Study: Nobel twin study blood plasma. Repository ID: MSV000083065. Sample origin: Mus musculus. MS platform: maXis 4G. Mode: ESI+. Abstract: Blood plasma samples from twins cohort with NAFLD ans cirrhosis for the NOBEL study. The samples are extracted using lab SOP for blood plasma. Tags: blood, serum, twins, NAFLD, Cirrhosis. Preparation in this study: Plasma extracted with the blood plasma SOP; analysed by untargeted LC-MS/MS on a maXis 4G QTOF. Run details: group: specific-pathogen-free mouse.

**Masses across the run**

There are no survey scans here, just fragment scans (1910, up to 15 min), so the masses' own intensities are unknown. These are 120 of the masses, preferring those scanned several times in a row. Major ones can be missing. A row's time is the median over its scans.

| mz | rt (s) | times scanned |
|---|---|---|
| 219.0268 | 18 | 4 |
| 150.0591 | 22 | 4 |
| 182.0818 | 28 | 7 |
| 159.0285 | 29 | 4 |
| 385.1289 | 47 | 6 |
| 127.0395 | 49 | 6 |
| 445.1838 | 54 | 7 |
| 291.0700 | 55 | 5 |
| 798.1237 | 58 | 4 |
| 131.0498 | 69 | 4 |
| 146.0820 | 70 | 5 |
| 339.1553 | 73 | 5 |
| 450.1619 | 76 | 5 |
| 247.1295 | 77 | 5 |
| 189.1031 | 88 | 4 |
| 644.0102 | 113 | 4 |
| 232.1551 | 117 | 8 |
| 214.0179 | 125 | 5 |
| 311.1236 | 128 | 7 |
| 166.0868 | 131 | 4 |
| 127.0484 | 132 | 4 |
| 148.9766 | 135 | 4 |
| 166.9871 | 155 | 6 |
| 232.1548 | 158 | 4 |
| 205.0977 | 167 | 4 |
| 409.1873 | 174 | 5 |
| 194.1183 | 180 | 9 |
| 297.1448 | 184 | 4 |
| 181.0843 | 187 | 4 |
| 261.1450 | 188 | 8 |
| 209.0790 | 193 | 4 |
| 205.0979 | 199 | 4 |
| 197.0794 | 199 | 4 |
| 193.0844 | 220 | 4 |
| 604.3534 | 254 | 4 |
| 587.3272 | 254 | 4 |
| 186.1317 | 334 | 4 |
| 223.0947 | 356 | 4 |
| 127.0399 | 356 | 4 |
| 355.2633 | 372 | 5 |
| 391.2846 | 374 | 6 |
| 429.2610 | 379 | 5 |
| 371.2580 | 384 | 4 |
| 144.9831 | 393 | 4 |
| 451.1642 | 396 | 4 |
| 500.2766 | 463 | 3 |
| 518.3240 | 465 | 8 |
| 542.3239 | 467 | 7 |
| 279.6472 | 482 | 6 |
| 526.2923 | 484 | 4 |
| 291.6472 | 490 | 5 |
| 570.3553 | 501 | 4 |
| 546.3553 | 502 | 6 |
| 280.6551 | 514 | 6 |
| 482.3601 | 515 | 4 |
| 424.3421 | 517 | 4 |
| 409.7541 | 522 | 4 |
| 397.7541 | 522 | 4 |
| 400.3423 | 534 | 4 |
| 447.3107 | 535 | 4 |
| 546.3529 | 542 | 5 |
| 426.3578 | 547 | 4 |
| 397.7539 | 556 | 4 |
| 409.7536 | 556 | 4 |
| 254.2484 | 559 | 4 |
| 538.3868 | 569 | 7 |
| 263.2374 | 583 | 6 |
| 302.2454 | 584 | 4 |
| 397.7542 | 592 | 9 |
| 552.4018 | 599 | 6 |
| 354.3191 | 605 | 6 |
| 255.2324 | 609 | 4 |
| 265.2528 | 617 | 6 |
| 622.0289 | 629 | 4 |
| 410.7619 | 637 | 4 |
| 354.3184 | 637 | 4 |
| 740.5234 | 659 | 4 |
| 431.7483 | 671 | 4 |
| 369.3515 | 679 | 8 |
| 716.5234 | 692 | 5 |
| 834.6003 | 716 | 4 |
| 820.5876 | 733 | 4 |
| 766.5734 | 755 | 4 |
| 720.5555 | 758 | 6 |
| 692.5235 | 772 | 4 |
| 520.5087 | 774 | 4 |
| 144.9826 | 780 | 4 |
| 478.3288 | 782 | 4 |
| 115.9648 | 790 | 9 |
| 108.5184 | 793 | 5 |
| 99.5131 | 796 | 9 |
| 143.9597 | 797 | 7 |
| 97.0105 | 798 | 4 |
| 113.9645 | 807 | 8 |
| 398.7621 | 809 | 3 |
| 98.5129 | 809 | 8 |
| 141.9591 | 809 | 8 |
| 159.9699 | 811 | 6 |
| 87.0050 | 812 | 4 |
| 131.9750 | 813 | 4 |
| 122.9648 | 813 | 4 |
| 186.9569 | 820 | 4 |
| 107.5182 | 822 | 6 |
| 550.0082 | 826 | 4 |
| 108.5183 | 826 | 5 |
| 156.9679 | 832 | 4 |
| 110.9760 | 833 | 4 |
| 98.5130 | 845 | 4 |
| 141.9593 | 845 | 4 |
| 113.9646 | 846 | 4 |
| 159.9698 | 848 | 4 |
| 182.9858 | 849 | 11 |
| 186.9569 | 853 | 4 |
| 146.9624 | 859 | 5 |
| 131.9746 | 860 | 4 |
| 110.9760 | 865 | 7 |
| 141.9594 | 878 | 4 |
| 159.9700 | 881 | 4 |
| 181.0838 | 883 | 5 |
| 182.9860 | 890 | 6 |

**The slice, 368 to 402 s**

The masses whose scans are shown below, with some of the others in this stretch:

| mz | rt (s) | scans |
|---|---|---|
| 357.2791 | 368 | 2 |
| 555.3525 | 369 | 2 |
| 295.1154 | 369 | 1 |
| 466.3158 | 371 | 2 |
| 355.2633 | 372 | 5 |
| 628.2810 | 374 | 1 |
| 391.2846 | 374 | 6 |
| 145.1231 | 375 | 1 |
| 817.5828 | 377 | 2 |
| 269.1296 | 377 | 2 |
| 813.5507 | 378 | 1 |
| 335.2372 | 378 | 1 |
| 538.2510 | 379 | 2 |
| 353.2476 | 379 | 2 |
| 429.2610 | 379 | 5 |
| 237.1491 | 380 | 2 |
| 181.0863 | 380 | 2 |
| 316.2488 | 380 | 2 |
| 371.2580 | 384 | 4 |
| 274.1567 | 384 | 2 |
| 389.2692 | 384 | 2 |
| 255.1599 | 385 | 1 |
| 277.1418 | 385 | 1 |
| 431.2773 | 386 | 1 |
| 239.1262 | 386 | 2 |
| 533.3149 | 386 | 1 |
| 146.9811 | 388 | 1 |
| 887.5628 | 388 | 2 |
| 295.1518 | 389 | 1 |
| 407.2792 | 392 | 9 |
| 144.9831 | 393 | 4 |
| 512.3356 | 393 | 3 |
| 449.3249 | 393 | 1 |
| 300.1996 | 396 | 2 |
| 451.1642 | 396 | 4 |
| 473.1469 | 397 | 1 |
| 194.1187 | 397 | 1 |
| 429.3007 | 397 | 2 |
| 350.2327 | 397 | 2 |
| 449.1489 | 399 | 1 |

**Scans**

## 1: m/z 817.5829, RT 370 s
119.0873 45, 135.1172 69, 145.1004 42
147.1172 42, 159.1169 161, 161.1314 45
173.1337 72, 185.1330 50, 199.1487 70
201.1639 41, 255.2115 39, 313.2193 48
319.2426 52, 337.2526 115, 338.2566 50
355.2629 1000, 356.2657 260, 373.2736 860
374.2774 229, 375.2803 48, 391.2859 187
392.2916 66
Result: Ion formula C48H81O10+; adduct and structure open.

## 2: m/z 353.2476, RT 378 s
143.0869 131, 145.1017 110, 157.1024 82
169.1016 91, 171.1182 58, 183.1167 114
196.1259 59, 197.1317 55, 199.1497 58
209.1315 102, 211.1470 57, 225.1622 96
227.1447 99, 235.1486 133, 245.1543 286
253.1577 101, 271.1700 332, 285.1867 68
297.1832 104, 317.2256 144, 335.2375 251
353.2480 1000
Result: Ion formula C24H33O2+; adduct and structure open. (p = 1.00). Likely class: Steroids and steroid derivatives.
Annotated peaks: 143.0869: C11H11+ | 145.1017: C11H13+ | 157.1024: C12H13+ | 169.1016: C13H13+ | 171.1182: C13H15+ | 183.1167: C14H15+ | 196.1259: C15H16+• | 199.1497: C15H19+ | 227.1447: C16H19O+ | 235.1486: C18H19+ | 245.1543: C16H21O2+ | 271.1700: C18H23O2+ | 285.1867: C19H25O2+ | 335.2375: C24H31O+ | 353.2480: C24H33O2+ precursor

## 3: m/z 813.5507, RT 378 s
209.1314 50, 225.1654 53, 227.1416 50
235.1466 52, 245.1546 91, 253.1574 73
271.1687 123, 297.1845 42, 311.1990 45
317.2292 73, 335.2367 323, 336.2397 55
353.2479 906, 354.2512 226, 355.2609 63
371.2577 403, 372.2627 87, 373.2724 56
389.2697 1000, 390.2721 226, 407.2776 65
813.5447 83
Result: Ion formula C48H77O10+; adduct and structure open. (p = 0.95). Likely class: Steroids and steroid derivatives. This ion alone may not settle the call.
Annotated peaks: 225.1654: C17H21+ | 245.1546: C16H21O2+ | 317.2292: C24H29+ | 353.2479: C24H33O2+ | 389.2697: C24H37O4+

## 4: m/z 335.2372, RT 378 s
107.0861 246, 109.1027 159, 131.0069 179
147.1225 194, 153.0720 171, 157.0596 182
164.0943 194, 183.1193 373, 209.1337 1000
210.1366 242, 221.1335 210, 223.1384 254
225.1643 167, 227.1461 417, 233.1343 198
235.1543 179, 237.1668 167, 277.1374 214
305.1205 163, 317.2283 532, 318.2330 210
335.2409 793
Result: Precursor loses H2O to 317.2283. By mass alone: 107.0861 C8H11+.

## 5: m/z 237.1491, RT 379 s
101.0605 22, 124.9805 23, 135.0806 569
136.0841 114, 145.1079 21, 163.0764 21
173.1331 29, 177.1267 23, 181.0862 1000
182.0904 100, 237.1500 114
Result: Ion formula C14H21O3+; adduct and structure open. (p = 1.00).
Annotated peaks: 135.0806: C9H11O+ | 181.0862: C10H13O3+ | 237.1500: C14H21O3+ precursor

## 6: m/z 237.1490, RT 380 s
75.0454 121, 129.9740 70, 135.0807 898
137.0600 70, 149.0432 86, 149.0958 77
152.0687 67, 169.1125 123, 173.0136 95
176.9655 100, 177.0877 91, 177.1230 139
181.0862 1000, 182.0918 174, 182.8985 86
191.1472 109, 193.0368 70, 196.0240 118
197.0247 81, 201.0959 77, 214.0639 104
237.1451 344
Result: Ion formula C14H21O3+; adduct and structure open. (p = 0.95).
Annotated peaks: 75.0454: C3H7O2+ | 135.0807: C9H11O+ | 137.0600: C8H9O2+ | 149.0958: C10H13O+ | 181.0862: C10H13O3+

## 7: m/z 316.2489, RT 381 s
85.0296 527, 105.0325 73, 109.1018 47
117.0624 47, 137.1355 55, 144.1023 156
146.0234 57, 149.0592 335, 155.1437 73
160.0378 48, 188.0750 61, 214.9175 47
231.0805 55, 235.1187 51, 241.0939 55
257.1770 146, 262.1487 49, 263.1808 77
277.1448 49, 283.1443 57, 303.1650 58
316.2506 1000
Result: CAR 10:0, C17H33NO4, [M+H]+; acylcarnitine by its class-specific fragments.
Annotated peaks: 85.0296: C4H5O2+ | 109.1018: C8H13+ | 144.1023: C7H14NO2+ | 155.1437: C10H19O+ | 257.1770: C14H25O4+ | 316.2506: C17H34NO4+ precursor

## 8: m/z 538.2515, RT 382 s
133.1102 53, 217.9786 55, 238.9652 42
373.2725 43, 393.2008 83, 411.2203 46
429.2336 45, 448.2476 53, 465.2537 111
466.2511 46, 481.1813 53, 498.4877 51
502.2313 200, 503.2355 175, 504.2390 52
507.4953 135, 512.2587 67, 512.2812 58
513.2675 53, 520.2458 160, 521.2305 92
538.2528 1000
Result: Precursor loses 2 H2O to 502.2313.

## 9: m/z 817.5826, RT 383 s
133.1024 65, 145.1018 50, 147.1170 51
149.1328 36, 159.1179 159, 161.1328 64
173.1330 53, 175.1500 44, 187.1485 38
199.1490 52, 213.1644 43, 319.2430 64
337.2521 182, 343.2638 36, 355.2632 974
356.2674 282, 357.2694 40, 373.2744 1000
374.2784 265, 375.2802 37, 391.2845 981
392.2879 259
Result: Ion formula C48H81O10+; adduct and structure open. (p = 1.00).
Annotated peaks: 133.1024: C10H13+ | 145.1018: C11H13+ | 147.1170: C11H15+ | 159.1179: C12H15+ | 161.1328: C12H17+ | 173.1330: C13H17+ | 199.1490: C15H19+ | 213.1644: C16H21+ | 319.2430: C24H31+ | 355.2632: C24H35O2+ | 373.2744: C24H37O3+ | 391.2845: C24H39O4+

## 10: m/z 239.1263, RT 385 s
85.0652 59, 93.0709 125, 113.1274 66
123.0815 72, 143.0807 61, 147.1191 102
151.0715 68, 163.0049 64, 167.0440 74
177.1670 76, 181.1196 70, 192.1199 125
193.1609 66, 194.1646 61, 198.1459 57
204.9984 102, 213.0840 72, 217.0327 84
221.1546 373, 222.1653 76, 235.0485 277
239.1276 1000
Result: Tentative composition C11H20NaO4+. This ion alone may not settle the call.

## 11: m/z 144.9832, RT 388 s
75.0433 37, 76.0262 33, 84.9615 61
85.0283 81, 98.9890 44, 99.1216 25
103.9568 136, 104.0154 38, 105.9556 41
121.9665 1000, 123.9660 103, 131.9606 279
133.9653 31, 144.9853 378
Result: Reads as chromium adduct ion (CrC2H7NO3+). A better scan would help confirm this. (p = 0.84)

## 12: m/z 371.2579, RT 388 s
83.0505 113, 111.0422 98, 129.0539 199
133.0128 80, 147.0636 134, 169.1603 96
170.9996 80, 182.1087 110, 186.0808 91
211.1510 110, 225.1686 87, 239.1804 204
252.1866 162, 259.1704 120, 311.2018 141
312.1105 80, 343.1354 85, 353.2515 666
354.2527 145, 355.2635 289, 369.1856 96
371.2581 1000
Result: Tentative composition C24H35O3+.

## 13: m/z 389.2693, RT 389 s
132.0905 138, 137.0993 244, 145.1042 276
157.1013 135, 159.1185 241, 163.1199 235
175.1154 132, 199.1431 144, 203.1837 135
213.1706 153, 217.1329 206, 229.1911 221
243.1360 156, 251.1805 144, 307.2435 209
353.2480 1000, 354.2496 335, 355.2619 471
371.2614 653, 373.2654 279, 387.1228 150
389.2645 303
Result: Ion formula C24H37O4+; adduct and structure open. Some main peaks are unassigned, so the spectrum may be mixed.

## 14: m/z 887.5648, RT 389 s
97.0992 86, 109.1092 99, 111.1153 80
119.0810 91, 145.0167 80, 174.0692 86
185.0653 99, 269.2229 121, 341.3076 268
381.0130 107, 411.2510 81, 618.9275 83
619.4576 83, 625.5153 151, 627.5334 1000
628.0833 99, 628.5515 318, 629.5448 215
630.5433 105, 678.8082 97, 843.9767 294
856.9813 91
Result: Tentative composition C47H84O13P+.

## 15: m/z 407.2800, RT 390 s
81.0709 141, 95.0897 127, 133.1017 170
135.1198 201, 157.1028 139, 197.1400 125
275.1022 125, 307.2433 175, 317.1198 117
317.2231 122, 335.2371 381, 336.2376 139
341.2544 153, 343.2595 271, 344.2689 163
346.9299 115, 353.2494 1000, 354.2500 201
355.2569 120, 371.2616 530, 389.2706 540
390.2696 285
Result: Likely formula C24H38O5 ([M+H]+, ion C24H39O5+).

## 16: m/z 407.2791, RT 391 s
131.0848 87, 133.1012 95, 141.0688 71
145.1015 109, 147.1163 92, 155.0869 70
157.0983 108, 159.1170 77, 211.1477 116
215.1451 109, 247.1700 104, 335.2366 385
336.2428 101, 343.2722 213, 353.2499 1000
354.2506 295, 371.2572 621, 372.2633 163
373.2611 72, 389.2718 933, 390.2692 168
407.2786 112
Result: Ion formula C24H39O5+; adduct and structure open. A better scan would help confirm this.

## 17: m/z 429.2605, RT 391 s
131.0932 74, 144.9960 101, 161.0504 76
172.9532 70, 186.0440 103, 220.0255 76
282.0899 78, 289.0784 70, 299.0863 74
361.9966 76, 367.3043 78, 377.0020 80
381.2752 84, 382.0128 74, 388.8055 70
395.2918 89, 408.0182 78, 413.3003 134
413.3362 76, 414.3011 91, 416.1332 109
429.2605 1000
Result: Ion formula C24H38NaO5+; adduct and structure open. This ion alone may not settle the call.

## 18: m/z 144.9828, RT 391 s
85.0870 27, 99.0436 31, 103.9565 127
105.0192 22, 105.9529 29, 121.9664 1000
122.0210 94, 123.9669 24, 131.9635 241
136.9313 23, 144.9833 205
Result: Reads as chromium adduct ion (CrC2H7NO3+). A better scan would help confirm this. (p = 0.84)

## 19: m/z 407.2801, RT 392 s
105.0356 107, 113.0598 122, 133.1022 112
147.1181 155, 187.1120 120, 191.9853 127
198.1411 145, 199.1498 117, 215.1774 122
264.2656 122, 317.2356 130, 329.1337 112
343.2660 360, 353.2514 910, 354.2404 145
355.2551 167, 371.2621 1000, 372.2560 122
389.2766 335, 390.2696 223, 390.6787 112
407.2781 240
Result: Tentative composition C24H39O5+.

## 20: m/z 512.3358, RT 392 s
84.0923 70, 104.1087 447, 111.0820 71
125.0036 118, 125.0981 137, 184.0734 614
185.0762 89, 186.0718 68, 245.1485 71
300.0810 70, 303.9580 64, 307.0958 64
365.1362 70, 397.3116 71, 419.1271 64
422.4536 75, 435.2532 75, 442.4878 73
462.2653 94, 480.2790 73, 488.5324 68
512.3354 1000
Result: Ion formula C24H51NO8P+; adduct and structure open. A better scan would help confirm this.

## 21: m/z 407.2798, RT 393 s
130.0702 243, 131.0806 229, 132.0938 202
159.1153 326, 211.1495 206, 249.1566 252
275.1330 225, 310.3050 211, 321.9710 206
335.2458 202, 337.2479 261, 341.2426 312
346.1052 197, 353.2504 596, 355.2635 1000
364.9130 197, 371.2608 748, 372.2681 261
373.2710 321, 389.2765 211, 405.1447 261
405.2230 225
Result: Ion formula C24H39O5+; adduct and structure open. Some main peaks are unassigned, so the spectrum may be mixed.

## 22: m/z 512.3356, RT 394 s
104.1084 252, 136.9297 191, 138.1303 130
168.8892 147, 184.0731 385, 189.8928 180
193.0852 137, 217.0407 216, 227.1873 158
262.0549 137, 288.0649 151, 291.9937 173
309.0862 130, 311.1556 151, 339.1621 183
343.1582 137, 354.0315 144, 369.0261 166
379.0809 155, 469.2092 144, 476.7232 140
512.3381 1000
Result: Ion formula C24H51NO8P+; adduct and structure open. A better scan would help confirm this.

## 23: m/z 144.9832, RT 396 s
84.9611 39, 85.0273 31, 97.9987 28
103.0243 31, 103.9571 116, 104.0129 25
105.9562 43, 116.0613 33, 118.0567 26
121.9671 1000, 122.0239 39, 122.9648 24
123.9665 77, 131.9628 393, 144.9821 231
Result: Reads as chromium adduct ion (CrC2H7NO3+). A better scan would help confirm this. (p = 0.84)

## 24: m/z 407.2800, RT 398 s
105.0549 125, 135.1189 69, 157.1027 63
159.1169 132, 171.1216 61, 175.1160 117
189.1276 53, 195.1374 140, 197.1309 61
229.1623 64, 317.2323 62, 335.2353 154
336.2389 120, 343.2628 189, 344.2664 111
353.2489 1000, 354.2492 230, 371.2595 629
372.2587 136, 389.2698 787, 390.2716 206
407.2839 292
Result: Ion formula C24H39O5+; adduct and structure open. A better scan would help confirm this. (p = 0.95).
Annotated peaks: 105.0549: C4H9O3+ | 157.1027: C12H13+ | 159.1169: C12H15+ | 189.1276: C13H17O+ | 317.2323: C17H33O5+ | 353.2489: C24H33O2+ | 371.2595: C24H35O3+ | 389.2698: C24H37O4+ | 407.2839: C24H39O5+ precursor

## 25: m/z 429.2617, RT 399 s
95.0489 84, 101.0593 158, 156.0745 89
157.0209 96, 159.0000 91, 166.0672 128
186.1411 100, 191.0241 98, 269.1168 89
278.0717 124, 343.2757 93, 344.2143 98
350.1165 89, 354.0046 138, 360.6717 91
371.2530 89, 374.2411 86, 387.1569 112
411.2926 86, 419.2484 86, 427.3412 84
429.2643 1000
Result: Ion formula C24H38NaO5+; adduct and structure open. This ion alone may not settle the call.

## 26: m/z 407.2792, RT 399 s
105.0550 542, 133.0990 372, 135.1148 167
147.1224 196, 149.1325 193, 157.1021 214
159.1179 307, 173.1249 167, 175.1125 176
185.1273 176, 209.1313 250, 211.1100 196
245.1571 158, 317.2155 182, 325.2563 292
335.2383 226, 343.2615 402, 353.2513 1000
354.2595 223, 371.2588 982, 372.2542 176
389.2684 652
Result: Likely formula C24H38O5 ([M+H]+, ion C24H39O5+).

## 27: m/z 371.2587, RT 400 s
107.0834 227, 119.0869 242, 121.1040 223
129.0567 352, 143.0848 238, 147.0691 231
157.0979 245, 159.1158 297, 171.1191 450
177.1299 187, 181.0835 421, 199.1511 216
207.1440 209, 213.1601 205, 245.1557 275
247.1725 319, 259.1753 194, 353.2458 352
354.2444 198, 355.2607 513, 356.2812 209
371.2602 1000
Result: Tentative composition C24H35O3+. A better scan would help confirm this. Some main peaks are unassigned, so the spectrum may be mixed.

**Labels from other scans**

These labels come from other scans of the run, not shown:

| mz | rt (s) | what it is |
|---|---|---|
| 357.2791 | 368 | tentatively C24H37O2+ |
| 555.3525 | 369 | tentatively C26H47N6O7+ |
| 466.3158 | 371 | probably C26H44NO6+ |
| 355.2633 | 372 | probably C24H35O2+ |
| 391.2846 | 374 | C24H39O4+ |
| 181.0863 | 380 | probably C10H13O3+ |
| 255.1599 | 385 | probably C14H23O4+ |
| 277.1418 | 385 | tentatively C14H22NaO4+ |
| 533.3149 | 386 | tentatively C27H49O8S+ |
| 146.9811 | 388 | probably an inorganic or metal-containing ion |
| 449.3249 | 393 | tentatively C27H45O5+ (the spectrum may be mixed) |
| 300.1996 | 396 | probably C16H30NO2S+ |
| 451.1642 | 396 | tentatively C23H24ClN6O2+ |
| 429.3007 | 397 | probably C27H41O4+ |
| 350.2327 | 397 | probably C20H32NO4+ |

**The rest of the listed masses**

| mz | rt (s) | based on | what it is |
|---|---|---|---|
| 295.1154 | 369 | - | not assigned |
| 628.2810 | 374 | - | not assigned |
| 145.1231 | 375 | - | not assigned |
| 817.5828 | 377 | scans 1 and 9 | probably C48H81O10+ |
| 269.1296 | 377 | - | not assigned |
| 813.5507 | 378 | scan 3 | probably C48H77O10+ |
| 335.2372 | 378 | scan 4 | not assigned |
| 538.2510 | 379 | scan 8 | not assigned |
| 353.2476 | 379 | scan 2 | C24H33O2+ |
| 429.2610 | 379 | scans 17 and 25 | probably C24H38NaO5+ |
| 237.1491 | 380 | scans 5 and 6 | C14H21O3+ |
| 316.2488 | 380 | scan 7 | CAR 10:0, C17H33NO4 [M+H]+ |
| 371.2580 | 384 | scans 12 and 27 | tentatively C24H35O3+ |
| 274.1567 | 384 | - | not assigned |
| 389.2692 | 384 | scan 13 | probably C24H37O4+ (the spectrum may be mixed) |
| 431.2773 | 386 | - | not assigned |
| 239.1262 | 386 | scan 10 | tentatively C11H20NaO4+ |
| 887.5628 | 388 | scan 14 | tentatively C47H84O13P+ |
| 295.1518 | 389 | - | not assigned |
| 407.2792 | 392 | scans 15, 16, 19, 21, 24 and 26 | probably C24H38O5 [M+H]+ |
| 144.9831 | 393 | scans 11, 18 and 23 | probably a chromium adduct ion |
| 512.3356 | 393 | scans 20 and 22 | probably C24H51NO8P+ |
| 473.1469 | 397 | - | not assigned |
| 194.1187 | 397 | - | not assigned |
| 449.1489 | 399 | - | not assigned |